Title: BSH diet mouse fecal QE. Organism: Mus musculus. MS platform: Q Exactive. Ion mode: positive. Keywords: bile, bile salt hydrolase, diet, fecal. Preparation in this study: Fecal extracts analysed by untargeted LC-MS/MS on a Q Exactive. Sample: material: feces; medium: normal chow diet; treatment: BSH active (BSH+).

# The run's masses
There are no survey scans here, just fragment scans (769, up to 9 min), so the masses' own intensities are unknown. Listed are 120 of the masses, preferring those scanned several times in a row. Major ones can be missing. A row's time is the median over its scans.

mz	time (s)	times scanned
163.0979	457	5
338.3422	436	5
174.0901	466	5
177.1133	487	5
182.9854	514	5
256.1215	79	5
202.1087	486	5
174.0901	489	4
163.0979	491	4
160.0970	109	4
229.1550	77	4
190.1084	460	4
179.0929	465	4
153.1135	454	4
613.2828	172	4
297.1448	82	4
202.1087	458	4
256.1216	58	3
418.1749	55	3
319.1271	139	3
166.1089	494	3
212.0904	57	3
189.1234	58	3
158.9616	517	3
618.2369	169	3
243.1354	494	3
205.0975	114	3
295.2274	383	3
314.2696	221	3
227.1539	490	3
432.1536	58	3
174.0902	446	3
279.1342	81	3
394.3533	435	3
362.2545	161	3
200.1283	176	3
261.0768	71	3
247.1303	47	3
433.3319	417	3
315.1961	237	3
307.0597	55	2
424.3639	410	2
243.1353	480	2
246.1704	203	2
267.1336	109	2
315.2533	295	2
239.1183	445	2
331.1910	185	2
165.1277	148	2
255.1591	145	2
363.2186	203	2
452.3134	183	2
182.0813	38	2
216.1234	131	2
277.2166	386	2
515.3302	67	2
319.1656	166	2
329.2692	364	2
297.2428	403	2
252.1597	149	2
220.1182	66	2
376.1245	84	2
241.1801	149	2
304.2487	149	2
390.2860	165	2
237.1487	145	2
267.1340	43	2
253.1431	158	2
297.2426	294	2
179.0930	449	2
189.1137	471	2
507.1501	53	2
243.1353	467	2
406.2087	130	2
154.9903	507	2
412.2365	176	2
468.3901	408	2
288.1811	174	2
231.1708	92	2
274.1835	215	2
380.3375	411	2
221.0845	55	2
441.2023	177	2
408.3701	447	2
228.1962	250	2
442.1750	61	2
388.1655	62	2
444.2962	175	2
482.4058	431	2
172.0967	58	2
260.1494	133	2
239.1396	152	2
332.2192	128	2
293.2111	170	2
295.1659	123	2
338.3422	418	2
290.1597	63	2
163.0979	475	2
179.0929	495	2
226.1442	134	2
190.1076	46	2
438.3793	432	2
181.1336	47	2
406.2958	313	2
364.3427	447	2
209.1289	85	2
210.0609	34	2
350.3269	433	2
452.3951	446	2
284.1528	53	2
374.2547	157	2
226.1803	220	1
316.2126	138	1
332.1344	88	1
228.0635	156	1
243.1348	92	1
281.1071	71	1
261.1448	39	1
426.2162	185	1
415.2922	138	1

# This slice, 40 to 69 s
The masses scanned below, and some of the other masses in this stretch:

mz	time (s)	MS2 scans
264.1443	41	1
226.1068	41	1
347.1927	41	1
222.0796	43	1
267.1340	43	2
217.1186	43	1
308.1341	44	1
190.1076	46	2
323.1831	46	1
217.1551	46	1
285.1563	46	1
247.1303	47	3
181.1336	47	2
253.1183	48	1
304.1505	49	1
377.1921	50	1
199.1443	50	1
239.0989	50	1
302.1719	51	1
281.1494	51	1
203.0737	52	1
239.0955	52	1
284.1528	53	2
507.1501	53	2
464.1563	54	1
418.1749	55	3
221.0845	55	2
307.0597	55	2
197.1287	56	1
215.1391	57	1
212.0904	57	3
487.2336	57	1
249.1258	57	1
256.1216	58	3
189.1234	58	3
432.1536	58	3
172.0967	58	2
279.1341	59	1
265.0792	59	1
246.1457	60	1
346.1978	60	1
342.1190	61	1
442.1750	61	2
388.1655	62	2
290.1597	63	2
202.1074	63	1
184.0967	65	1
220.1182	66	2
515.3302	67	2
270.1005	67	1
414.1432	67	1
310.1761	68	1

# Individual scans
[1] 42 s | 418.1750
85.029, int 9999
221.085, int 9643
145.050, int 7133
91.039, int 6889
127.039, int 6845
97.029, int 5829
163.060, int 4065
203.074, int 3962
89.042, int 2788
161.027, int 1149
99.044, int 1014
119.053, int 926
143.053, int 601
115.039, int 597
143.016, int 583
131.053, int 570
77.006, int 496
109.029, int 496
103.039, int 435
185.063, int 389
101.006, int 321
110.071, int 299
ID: C15H32NO10S+; most likely C15H28O10S as [M+NH4]+. No structure assigned. (p = 0.96). Class: Organooxygen compounds.
Annotated peaks: m/z 221.085 C9H17O4S+; m/z 203.074 C9H15O3S+; m/z 163.060 C6H11O5+; m/z 161.027 C6H9O3S+; m/z 145.050 C6H9O4+; m/z 143.053 C7H11OS+; m/z 143.016 C6H7O2S+; m/z 131.053 C6H11OS+; m/z 127.039 C6H7O3+; m/z 119.053 C5H11OS+; m/z 115.039 C5H7O3+; m/z 109.029 C6H5O2+; m/z 103.039 C4H7O3+; m/z 99.044 C5H7O2+; m/z 97.029 C5H5O2+; m/z 91.039 C3H7O3+; m/z 89.042 C4H9S+; m/z 85.029 C4H5O2+; m/z 77.006 C2H5OS+
Candidates for C15H28O10S [M+NH4]+, with the chance of each: CC(C)SC1OC(CO)C(O)C(O)C1OC1OC(CO)C(O)C(O)C1O, p=0.10; CC(C)SC1OC(CO)C(OC2OC(CO)C(O)C(O)C2O)C(O)C1O (in silico), p=0.04; none of these, p=0.86

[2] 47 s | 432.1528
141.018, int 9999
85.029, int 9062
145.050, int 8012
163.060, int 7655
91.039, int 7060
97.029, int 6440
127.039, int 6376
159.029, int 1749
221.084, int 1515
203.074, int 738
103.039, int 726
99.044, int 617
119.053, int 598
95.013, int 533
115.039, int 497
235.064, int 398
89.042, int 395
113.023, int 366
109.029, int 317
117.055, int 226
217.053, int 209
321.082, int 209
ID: C15H30NO11S+; most likely C15H26O11S as [M+NH4]+. No structure assigned. (p = 0.97).
Annotated peaks: m/z 221.084 C9H17O4S+; m/z 203.074 C9H15O3S+; m/z 163.060 C6H11O5+; m/z 159.029 C6H7O5+; m/z 145.050 C6H9O4+; m/z 141.018 C6H5O4+; m/z 127.039 C6H7O3+; m/z 119.053 C5H11OS+; m/z 115.039 C5H7O3+; m/z 103.039 C4H7O3+; m/z 99.044 C5H7O2+; m/z 97.029 C5H5O2+; m/z 95.013 C5H3O2+; m/z 91.039 C3H7O3+; m/z 85.029 C4H5O2+

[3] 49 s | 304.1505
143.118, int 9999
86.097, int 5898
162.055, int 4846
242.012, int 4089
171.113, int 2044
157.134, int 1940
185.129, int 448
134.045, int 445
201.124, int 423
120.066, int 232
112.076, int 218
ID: C12H22N3O6+; most likely C12H21N3O6 as [M+H]+. No structure assigned. (p = 0.91).
Annotated peaks: m/z 201.124 C9H17N2O3+; m/z 185.129 C9H17N2O2+; m/z 171.113 C8H15N2O2+; m/z 162.055 C9H8NO2+; m/z 157.134 C8H17N2O+; m/z 143.118 C7H15N2O+; m/z 134.045 C4H8NO4+; m/z 86.097 C5H12N+
Candidates for C12H21N3O6 [M+H]+, with the chance of each: Gly-Ile-Asp, CCC(C)C(NC(=O)CN)C(=O)NC(CC(=O)O)C(=O)O, p=0.25; Gly-Leu-Asp, CC(C)CC(NC(=O)CN)C(=O)NC(CC(=O)O)C(=O)O, p=0.08; none of these, p=0.67

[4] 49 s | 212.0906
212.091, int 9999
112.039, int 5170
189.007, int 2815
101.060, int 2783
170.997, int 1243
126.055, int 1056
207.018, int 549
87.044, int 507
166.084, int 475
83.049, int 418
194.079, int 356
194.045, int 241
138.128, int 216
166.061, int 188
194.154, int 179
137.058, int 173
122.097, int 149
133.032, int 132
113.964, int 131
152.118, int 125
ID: Small ions: 126.055 C6H8NO2+, 112.039 C5H6NO2+, 101.060 C5H9O2+, 87.044 C4H7O2+, 83.049 C5H7O+.

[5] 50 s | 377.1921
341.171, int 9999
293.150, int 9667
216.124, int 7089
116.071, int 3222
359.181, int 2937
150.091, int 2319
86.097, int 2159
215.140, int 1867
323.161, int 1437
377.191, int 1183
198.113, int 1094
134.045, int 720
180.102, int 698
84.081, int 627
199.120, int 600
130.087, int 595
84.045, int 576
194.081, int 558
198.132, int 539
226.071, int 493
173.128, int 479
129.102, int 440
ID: C16H29N2O8+; most likely C16H28N2O8 as [M+H]+. No structure assigned. (p = 0.89). Class: Carboxylic acids and derivatives.
Annotated peaks: m/z 377.191 precursor; m/z 359.181 C16H27N2O7+; m/z 341.171 C16H25N2O6+; m/z 323.161 C16H23N2O5+; m/z 293.150 C15H21N2O4+; m/z 216.124 C10H18NO4+; m/z 215.140 C10H19N2O3+; m/z 198.113 C10H16NO3+; m/z 194.081 C10H12NO3+; m/z 180.102 C10H14NO2+; m/z 173.128 C8H17N2O2+; m/z 150.091 C9H12NO+; m/z 134.045 C4H8NO4+; m/z 130.087 C6H12NO2+; m/z 129.102 C6H13N2O+; m/z 116.071 C5H10NO2+; m/z 86.097 C5H12N+; m/z 84.081 C5H10N+; m/z 84.045 C4H6NO+
Candidates for C16H28N2O8 [M+H]+, with the chance of each: CC(C)C(NCC(=O)C(O)C(O)C(O)CO)C(=O)N1CCCC1C(=O)O (in silico), p=0.09; CC(C)C(NCC1(O)OC(CO)C(O)C1O)C(=O)N1CCCC1C(=O)O (in silico), p=0.05; none of these, p=0.86

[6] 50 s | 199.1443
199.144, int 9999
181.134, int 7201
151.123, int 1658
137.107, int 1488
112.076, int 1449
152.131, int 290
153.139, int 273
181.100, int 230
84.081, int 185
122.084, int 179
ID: The ion is C10H19N2O2+. (p = 0.98).
Annotated peaks: m/z 199.144 precursor; m/z 181.134 C10H17N2O+; m/z 151.123 C9H15N2+; m/z 137.107 C8H13N2+; m/z 112.076 C6H10NO+

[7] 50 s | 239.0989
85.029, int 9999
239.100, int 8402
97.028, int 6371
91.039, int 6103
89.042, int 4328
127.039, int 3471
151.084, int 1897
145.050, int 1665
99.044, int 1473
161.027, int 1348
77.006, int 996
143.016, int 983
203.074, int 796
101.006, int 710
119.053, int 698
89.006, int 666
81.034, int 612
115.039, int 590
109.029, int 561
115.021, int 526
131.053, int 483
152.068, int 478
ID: Small ions: 145.050 C6H9O4+, 127.039 C6H7O3+, 115.039 C5H7O3+, 99.044 C5H7O2+, 97.028 C5H5O2+, 91.039 C3H7O3+, 85.029 C4H5O2+, 81.034 C5H5O+.

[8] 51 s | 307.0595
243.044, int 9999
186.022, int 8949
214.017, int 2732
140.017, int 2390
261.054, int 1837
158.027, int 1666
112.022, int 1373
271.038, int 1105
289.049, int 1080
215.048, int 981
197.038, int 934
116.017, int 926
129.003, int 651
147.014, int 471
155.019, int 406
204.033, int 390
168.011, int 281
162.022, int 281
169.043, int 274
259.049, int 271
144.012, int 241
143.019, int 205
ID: C10H15N2O7S+; most likely C10H14N2O7S as [M+H]+. No structure assigned. (p = 0.96). Class: Carboxylic acids and derivatives.
Annotated peaks: m/z 289.049 C10H13N2O6S+; m/z 271.038 C10H11N2O5S+; m/z 261.054 C9H13N2O5S+; m/z 243.044 C9H11N2O4S+; m/z 215.048 C8H11N2O3S+; m/z 214.017 C8H8NO4S+; m/z 197.038 C8H9N2O2S+; m/z 186.022 C7H8NO3S+; m/z 158.027 C6H8NO2S+; m/z 140.017 C6H6NOS+; m/z 116.017 C4H6NOS+; m/z 112.022 C5H6NS+

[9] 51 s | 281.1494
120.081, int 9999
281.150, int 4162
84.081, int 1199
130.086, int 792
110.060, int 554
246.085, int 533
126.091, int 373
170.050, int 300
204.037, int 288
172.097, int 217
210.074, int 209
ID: C14H21N2O4+; most likely C14H20N2O4 as [M+H]+. No structure assigned. (p = 0.78). Class: Carboxylic acids and derivatives.
Annotated peaks: m/z 281.150 precursor; m/z 130.086 C6H12NO2+; m/z 120.081 C8H10N+; m/z 110.060 C6H8NO+; m/z 84.081 C5H10N+

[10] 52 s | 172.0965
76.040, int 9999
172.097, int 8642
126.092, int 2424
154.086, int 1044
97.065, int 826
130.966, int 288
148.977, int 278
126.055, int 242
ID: The ion is C8H14NO3+. (p = 1.00). Class: Carboxylic acids and derivatives.
Annotated peaks: m/z 172.097 precursor; m/z 154.086 C8H12NO2+; m/z 126.092 C7H12NO+; m/z 97.065 C6H9O+; m/z 76.040 C2H6NO2+

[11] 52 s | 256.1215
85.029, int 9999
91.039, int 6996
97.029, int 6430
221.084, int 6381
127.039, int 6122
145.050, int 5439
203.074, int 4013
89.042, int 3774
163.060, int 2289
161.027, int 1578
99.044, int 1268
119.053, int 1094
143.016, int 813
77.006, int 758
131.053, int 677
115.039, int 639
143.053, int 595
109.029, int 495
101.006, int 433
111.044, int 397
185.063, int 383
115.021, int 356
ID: Tentatively IPTG, CC(C)SC1OC(CO)C(O)C(O)C1O (C9H18O5S, [M+NH4]+). (p = 0.59). Class: Organooxygen compounds.
Annotated peaks: m/z 221.084 C9H17O4S+; m/z 203.074 C9H15O3S+; m/z 163.060 C6H11O5+; m/z 161.027 C6H9O3S+; m/z 145.050 C6H9O4+; m/z 143.053 C7H11OS+; m/z 143.016 C6H7O2S+; m/z 131.053 C6H11OS+; m/z 127.039 C6H7O3+; m/z 119.053 C5H11OS+; m/z 115.039 C5H7O3+; m/z 109.029 C6H5O2+; m/z 101.006 C4H5OS+; m/z 99.044 C5H7O2+; m/z 97.029 C5H5O2+; m/z 91.039 C3H7O3+; m/z 89.042 C4H9S+; m/z 85.029 C4H5O2+; m/z 77.006 C2H5OS+
Candidates for C9H18O5S [M+NH4]+, with the chance of each: IPTG, CC(C)SC1OC(CO)C(O)C(O)C1O, p=0.59; 2-(hydroxymethyl)-6-propylsulfanyloxane-3,4,5-triol, CCCSC1OC(CO)C(O)C(O)C1O, p=0.11; CC(C)SC1OC(C(O)CO)C(O)C1O, p=0.04; CCCSC1OC(C(O)CO)C(O)C1O, p=0.03; none of these, p=0.23

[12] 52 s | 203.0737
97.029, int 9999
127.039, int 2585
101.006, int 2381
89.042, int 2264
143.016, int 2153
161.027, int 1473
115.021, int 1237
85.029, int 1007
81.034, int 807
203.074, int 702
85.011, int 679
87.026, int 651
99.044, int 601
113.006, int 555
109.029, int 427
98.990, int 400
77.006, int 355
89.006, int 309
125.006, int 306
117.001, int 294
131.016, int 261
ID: Best ion formula, uncertain: C9H15O3S+. (p = 0.87).
Annotated peaks: m/z 203.074 precursor; m/z 161.027 C6H9O3S+; m/z 143.016 C6H7O2S+; m/z 127.039 C6H7O3+; m/z 115.021 C5H7OS+; m/z 113.006 C5H5OS+; m/z 109.029 C6H5O2+; m/z 101.006 C4H5OS+; m/z 99.044 C5H7O2+; m/z 97.029 C5H5O2+; m/z 89.042 C4H9S+; m/z 87.026 C4H7S+; m/z 85.029 C4H5O2+; m/z 85.011 C4H5S+; m/z 81.034 C5H5O+

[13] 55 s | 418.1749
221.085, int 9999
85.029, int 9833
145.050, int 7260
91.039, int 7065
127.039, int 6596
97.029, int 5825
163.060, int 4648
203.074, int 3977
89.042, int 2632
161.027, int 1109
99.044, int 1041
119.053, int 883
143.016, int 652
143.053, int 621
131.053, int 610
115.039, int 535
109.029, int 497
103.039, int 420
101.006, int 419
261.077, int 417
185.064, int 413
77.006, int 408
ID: C15H32NO10S+; most likely C15H28O10S as [M+NH4]+. No structure assigned. (p = 0.96). Class: Organooxygen compounds.
Annotated peaks: m/z 221.085 C9H17O4S+; m/z 203.074 C9H15O3S+; m/z 185.064 C9H13O2S+; m/z 163.060 C6H11O5+; m/z 161.027 C6H9O3S+; m/z 145.050 C6H9O4+; m/z 143.053 C7H11OS+; m/z 143.016 C6H7O2S+; m/z 131.053 C6H11OS+; m/z 127.039 C6H7O3+; m/z 119.053 C5H11OS+; m/z 115.039 C5H7O3+; m/z 109.029 C6H5O2+; m/z 103.039 C4H7O3+; m/z 101.006 C4H5OS+; m/z 99.044 C5H7O2+; m/z 97.029 C5H5O2+; m/z 91.039 C3H7O3+; m/z 89.042 C4H9S+; m/z 85.029 C4H5O2+; m/z 77.006 C2H5OS+
Candidates for C15H28O10S [M+NH4]+, with the chance of each: CC(C)SC1OC(CO)C(O)C(O)C1OC1OC(CO)C(O)C(O)C1O, p=0.10; CC(C)SC1OC(CO)C(OC2OC(CO)C(O)C(O)C2O)C(O)C1O (in silico), p=0.04; none of these, p=0.86

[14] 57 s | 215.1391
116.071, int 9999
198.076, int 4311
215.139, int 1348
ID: C10H19N2O3+; most likely C10H18N2O3 as [M+H]+. No structure assigned. (p = 0.93). Class: Carboxylic acids and derivatives.
Annotated peaks: m/z 215.139 precursor; m/z 116.071 C5H10NO2+

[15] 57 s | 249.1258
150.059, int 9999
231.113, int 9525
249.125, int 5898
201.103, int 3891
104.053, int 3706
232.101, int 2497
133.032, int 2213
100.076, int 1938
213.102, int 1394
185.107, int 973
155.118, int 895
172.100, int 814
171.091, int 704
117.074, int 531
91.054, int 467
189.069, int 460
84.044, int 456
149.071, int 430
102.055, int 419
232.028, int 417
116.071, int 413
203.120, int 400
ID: Small ions: 155.118 C8H15N2O+, 100.076 C5H10NO+.

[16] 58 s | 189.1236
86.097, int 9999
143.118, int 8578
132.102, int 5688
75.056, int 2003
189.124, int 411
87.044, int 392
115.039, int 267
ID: C8H17N2O3+; most likely C8H16N2O3 as [M+H]+. No structure assigned. (p = 0.97).
Annotated peaks: m/z 189.124 precursor; m/z 143.118 C7H15N2O+; m/z 132.102 C6H14NO2+; m/z 86.097 C5H12N+; m/z 75.056 C2H7N2O+
Candidates for C8H16N2O3 [M+H]+, with the chance of each: Gly-Ile, CCC(C)C(NC(=O)CN)C(=O)O, p=0.15; Gly-Leu, CC(C)CC(NC(=O)CN)C(=O)O, p=0.12; none of these, p=0.73

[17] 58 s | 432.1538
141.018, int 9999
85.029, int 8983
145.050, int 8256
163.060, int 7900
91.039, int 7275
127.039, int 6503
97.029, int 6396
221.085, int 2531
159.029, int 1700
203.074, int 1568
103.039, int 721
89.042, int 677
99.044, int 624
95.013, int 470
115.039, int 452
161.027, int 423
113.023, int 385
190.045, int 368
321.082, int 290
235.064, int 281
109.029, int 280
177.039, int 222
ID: C15H30NO11S+; most likely C15H26O11S as [M+NH4]+. No structure assigned. (p = 0.97). Class: Organooxygen compounds.
Annotated peaks: m/z 221.085 C9H17O4S+; m/z 203.074 C9H15O3S+; m/z 163.060 C6H11O5+; m/z 161.027 C6H9O3S+; m/z 159.029 C6H7O5+; m/z 145.050 C6H9O4+; m/z 141.018 C6H5O4+; m/z 127.039 C6H7O3+; m/z 115.039 C5H7O3+; m/z 103.039 C4H7O3+; m/z 99.044 C5H7O2+; m/z 97.029 C5H5O2+; m/z 95.013 C5H3O2+; m/z 91.039 C3H7O3+; m/z 89.042 C4H9S+; m/z 85.029 C4H5O2+

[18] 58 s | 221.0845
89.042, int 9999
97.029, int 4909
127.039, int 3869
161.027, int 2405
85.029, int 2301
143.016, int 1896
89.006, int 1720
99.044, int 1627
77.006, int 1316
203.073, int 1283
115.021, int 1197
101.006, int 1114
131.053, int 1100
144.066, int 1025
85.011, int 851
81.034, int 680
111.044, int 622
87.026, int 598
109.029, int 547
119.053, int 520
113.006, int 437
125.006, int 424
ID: Comes out with scan 11, and the two masses fit one molecule, C9H18O5S, as [M+NH4]+ there and [M+H-H2O]+ here. The ion is then C9H17O4S+.
Annotated peaks: m/z 203.073 C9H15O3S+; m/z 161.027 C6H9O3S+; m/z 143.016 C6H7O2S+; m/z 131.053 C6H11OS+; m/z 127.039 C6H7O3+; m/z 125.006 C6H5OS+; m/z 119.053 C5H11OS+; m/z 115.021 C5H7OS+; m/z 113.006 C5H5OS+; m/z 111.044 C6H7O2+; m/z 109.029 C6H5O2+; m/z 101.006 C4H5OS+; m/z 99.044 C5H7O2+; m/z 97.029 C5H5O2+; m/z 89.042 C4H9S+; m/z 89.006 C3H5OS+; m/z 87.026 C4H7S+; m/z 85.029 C4H5O2+; m/z 85.011 C4H5S+; m/z 81.034 C5H5O+; m/z 77.006 C2H5OS+

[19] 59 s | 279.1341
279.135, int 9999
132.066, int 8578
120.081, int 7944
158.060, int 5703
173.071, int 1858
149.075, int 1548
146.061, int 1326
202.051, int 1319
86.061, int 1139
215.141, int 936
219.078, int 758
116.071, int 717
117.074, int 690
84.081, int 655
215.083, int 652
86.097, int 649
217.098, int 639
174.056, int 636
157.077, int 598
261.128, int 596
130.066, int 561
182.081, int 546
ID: Likely NC(Cc1ccccc1)C(=O)N1CC(O)CC1C(=O)O or a close isomer (C14H18N2O4, [M+H]+). (p = 0.70).
Annotated peaks: m/z 279.135 precursor; m/z 217.098 C12H13N2O2+; m/z 202.051 C11H8NO3+; m/z 182.081 C9H12NO3+; m/z 174.056 C10H8NO2+; m/z 173.071 C10H9N2O+; m/z 158.060 C10H8NO+; m/z 157.077 C10H9N2+; m/z 146.061 C9H8NO+; m/z 132.066 C5H10NO3+; m/z 130.066 C9H8N+; m/z 120.081 C8H10N+; m/z 116.071 C5H10NO2+; m/z 86.097 C5H12N+; m/z 86.061 C4H8NO+; m/z 84.081 C5H10N+

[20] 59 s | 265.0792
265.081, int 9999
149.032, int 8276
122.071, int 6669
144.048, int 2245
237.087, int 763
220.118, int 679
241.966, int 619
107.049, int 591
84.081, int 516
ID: Tentatively Thymidine, Cc1cn(C2CC(O)C(CO)O2)c(=O)[nH]c1=O (C10H14N2O5, [M+Na]+).

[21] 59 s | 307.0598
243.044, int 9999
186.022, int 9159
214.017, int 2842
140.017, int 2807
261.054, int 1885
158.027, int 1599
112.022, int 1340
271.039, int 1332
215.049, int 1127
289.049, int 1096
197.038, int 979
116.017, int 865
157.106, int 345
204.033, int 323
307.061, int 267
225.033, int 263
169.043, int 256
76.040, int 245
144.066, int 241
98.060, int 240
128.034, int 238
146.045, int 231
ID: C10H15N2O7S+; most likely C10H14N2O7S as [M+H]+. No structure assigned. (p = 0.96). Class: Carboxylic acids and derivatives.
Annotated peaks: m/z 307.061 precursor; m/z 289.049 C10H13N2O6S+; m/z 271.039 C10H11N2O5S+; m/z 261.054 C9H13N2O5S+; m/z 243.044 C9H11N2O4S+; m/z 215.049 C8H11N2O3S+; m/z 214.017 C8H8NO4S+; m/z 197.038 C8H9N2O2S+; m/z 186.022 C7H8NO3S+; m/z 158.027 C6H8NO2S+; m/z 140.017 C6H6NOS+; m/z 116.017 C4H6NOS+; m/z 112.022 C5H6NS+

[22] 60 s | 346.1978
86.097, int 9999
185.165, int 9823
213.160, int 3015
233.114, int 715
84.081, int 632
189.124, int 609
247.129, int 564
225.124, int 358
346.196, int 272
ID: C15H28N3O6+; most likely C15H27N3O6 as [M+H]+. No structure assigned. (p = 1.00). Class: Polypeptides.
Annotated peaks: m/z 346.196 precursor; m/z 247.129 C10H19N2O5+; m/z 233.114 C9H17N2O5+; m/z 213.160 C11H21N2O2+; m/z 189.124 C8H17N2O3+; m/z 185.165 C10H21N2O+; m/z 86.097 C5H12N+; m/z 84.081 C5H10N+

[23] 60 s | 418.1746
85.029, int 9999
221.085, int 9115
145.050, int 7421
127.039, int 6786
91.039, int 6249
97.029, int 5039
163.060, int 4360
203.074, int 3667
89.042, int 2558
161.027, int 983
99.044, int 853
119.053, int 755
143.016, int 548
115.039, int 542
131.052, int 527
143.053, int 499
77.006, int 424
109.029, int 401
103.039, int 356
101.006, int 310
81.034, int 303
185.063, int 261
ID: C15H32NO10S+; most likely C15H28O10S as [M+NH4]+. No structure assigned. (p = 0.96).
Annotated peaks: m/z 221.085 C9H17O4S+; m/z 203.074 C9H15O3S+; m/z 163.060 C6H11O5+; m/z 161.027 C6H9O3S+; m/z 145.050 C6H9O4+; m/z 143.053 C7H11OS+; m/z 143.016 C6H7O2S+; m/z 131.052 C6H11OS+; m/z 127.039 C6H7O3+; m/z 119.053 C5H11OS+; m/z 115.039 C5H7O3+; m/z 109.029 C6H5O2+; m/z 99.044 C5H7O2+; m/z 97.029 C5H5O2+; m/z 91.039 C3H7O3+; m/z 89.042 C4H9S+; m/z 85.029 C4H5O2+; m/z 77.006 C2H5OS+
Candidates for C15H28O10S [M+NH4]+, with the chance of each: CC(C)SC1OC(CO)C(O)C(O)C1OC1OC(CO)C(O)C(O)C1O, p=0.10; CC(C)SC1OC(CO)C(OC2OC(CO)C(O)C(O)C2O)C(O)C1O (in silico), p=0.04; none of these, p=0.86

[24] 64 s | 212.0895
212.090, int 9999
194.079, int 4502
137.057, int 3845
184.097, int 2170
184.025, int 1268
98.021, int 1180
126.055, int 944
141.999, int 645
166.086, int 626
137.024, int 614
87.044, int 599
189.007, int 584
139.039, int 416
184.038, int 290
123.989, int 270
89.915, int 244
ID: C8H15NNaO4+; most likely C8H15NO4 as [M+Na]+. No structure assigned. (p = 0.90). Class: Carboxylic acids and derivatives.
Annotated peaks: m/z 212.090 precursor; m/z 194.079 C8H13NNaO3+; m/z 139.039 C7H7O3+; m/z 137.057 C6H10NaO2+; m/z 126.055 C6H8NO2+; m/z 98.021 C2H5NNaO2+; m/z 87.044 C4H7O2+

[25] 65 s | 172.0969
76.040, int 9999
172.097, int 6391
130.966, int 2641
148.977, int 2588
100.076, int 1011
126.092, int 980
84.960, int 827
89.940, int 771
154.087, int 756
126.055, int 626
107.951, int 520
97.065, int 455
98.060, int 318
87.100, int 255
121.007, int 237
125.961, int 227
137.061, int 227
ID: C8H14NO3+; most likely C8H13NO3 as [M+H]+. No structure assigned. (p = 0.76). Class: Carboxylic acids and derivatives.
Annotated peaks: m/z 172.097 precursor; m/z 154.087 C8H12NO2+; m/z 126.092 C7H12NO+; m/z 126.055 C6H8NO2+; m/z 100.076 C5H10NO+; m/z 97.065 C6H9O+; m/z 76.040 C2H6NO2+

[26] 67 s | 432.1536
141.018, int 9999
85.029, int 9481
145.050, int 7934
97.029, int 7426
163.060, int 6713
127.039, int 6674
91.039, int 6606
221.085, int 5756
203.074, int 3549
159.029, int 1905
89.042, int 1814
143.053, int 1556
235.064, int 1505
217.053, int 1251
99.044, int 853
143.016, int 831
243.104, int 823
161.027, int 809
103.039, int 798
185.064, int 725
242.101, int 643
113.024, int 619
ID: C15H30NO11S+; most likely C15H26O11S as [M+NH4]+. No structure assigned. (p = 0.97). Class: Organooxygen compounds.
Annotated peaks: m/z 235.064 C9H15O5S+; m/z 221.085 C9H17O4S+; m/z 217.053 C9H13O4S+; m/z 203.074 C9H15O3S+; m/z 185.064 C9H13O2S+; m/z 163.060 C6H11O5+; m/z 161.027 C6H9O3S+; m/z 159.029 C6H7O5+; m/z 145.050 C6H9O4+; m/z 143.053 C7H11OS+; m/z 143.016 C6H7O2S+; m/z 141.018 C6H5O4+; m/z 127.039 C6H7O3+; m/z 113.024 C5H5O3+; m/z 103.039 C4H7O3+; m/z 99.044 C5H7O2+; m/z 97.029 C5H5O2+; m/z 91.039 C3H7O3+; m/z 89.042 C4H9S+; m/z 85.029 C4H5O2+

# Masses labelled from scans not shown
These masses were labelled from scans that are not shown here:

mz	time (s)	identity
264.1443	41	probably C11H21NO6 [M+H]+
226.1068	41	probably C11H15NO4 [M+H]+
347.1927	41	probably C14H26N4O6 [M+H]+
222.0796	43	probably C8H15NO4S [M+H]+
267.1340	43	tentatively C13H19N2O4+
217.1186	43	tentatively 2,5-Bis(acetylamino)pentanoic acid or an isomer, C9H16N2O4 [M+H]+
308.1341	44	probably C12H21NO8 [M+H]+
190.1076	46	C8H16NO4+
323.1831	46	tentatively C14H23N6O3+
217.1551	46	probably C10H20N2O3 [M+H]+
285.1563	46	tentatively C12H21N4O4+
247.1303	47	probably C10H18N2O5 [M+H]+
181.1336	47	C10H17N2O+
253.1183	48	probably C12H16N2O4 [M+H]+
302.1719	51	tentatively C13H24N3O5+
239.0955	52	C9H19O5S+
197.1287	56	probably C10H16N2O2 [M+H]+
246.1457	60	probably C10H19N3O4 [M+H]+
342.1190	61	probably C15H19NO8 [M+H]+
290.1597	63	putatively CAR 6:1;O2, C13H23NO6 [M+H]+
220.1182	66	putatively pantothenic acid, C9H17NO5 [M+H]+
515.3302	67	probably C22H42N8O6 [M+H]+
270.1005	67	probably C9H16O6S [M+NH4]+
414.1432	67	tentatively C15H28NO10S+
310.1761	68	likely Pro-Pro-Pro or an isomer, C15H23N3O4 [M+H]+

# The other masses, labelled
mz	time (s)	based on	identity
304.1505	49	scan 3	probably C12H21N3O6 [M+H]+
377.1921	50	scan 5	probably C16H28N2O8 [M+H]+
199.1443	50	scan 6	C10H19N2O2+
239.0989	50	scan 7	not assigned
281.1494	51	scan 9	probably C14H20N2O4 [M+H]+
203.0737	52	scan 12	tentatively C9H15O3S+
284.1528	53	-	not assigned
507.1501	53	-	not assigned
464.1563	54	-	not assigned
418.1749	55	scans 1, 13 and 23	probably C15H28O10S [M+NH4]+
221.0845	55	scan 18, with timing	probably [M+H-H2O]+ of the molecule that gives 256.1216 (tentatively IPTG), usually a lab contaminant
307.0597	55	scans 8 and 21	probably C10H14N2O7S [M+H]+
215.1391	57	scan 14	probably C10H18N2O3 [M+H]+
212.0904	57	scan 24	probably C8H15NO4 [M+Na]+
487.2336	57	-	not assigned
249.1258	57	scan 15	not assigned
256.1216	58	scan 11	tentatively IPTG, C9H18O5S [M+NH4]+, usually a lab contaminant
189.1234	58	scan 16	probably C8H16N2O3 [M+H]+
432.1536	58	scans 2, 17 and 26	probably C15H26O11S [M+NH4]+
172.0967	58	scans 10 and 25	probably C8H13NO3 [M+H]+
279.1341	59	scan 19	likely NC(Cc1ccccc1)C(=O)N1CC(O)CC1C(=O)O or an isomer, C14H18N2O4 [M+H]+
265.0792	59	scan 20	tentatively Thymidine, C10H14N2O5 [M+Na]+
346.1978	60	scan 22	probably C15H27N3O6 [M+H]+
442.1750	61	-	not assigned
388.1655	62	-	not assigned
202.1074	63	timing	probably [M+H-H2O]+ of the molecule that gives 220.1182 (putatively pantothenic acid)
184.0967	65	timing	probably [M+H-2H2O]+ of the molecule that gives 220.1182 (putatively pantothenic acid)

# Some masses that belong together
- At 58 s, 2 masses probably come from one molecule, tentatively IPTG (C9H18O5S), usually a lab contaminant: 256.1216 [M+NH4]+ and 221.0845 [M+H-H2O]+.
- At 66 s, 3 masses probably come from one molecule, putatively pantothenic acid (C9H17NO5): 220.1182 [M+H]+, 202.1074 [M+H-H2O]+ and 184.0967 [M+H-2H2O]+.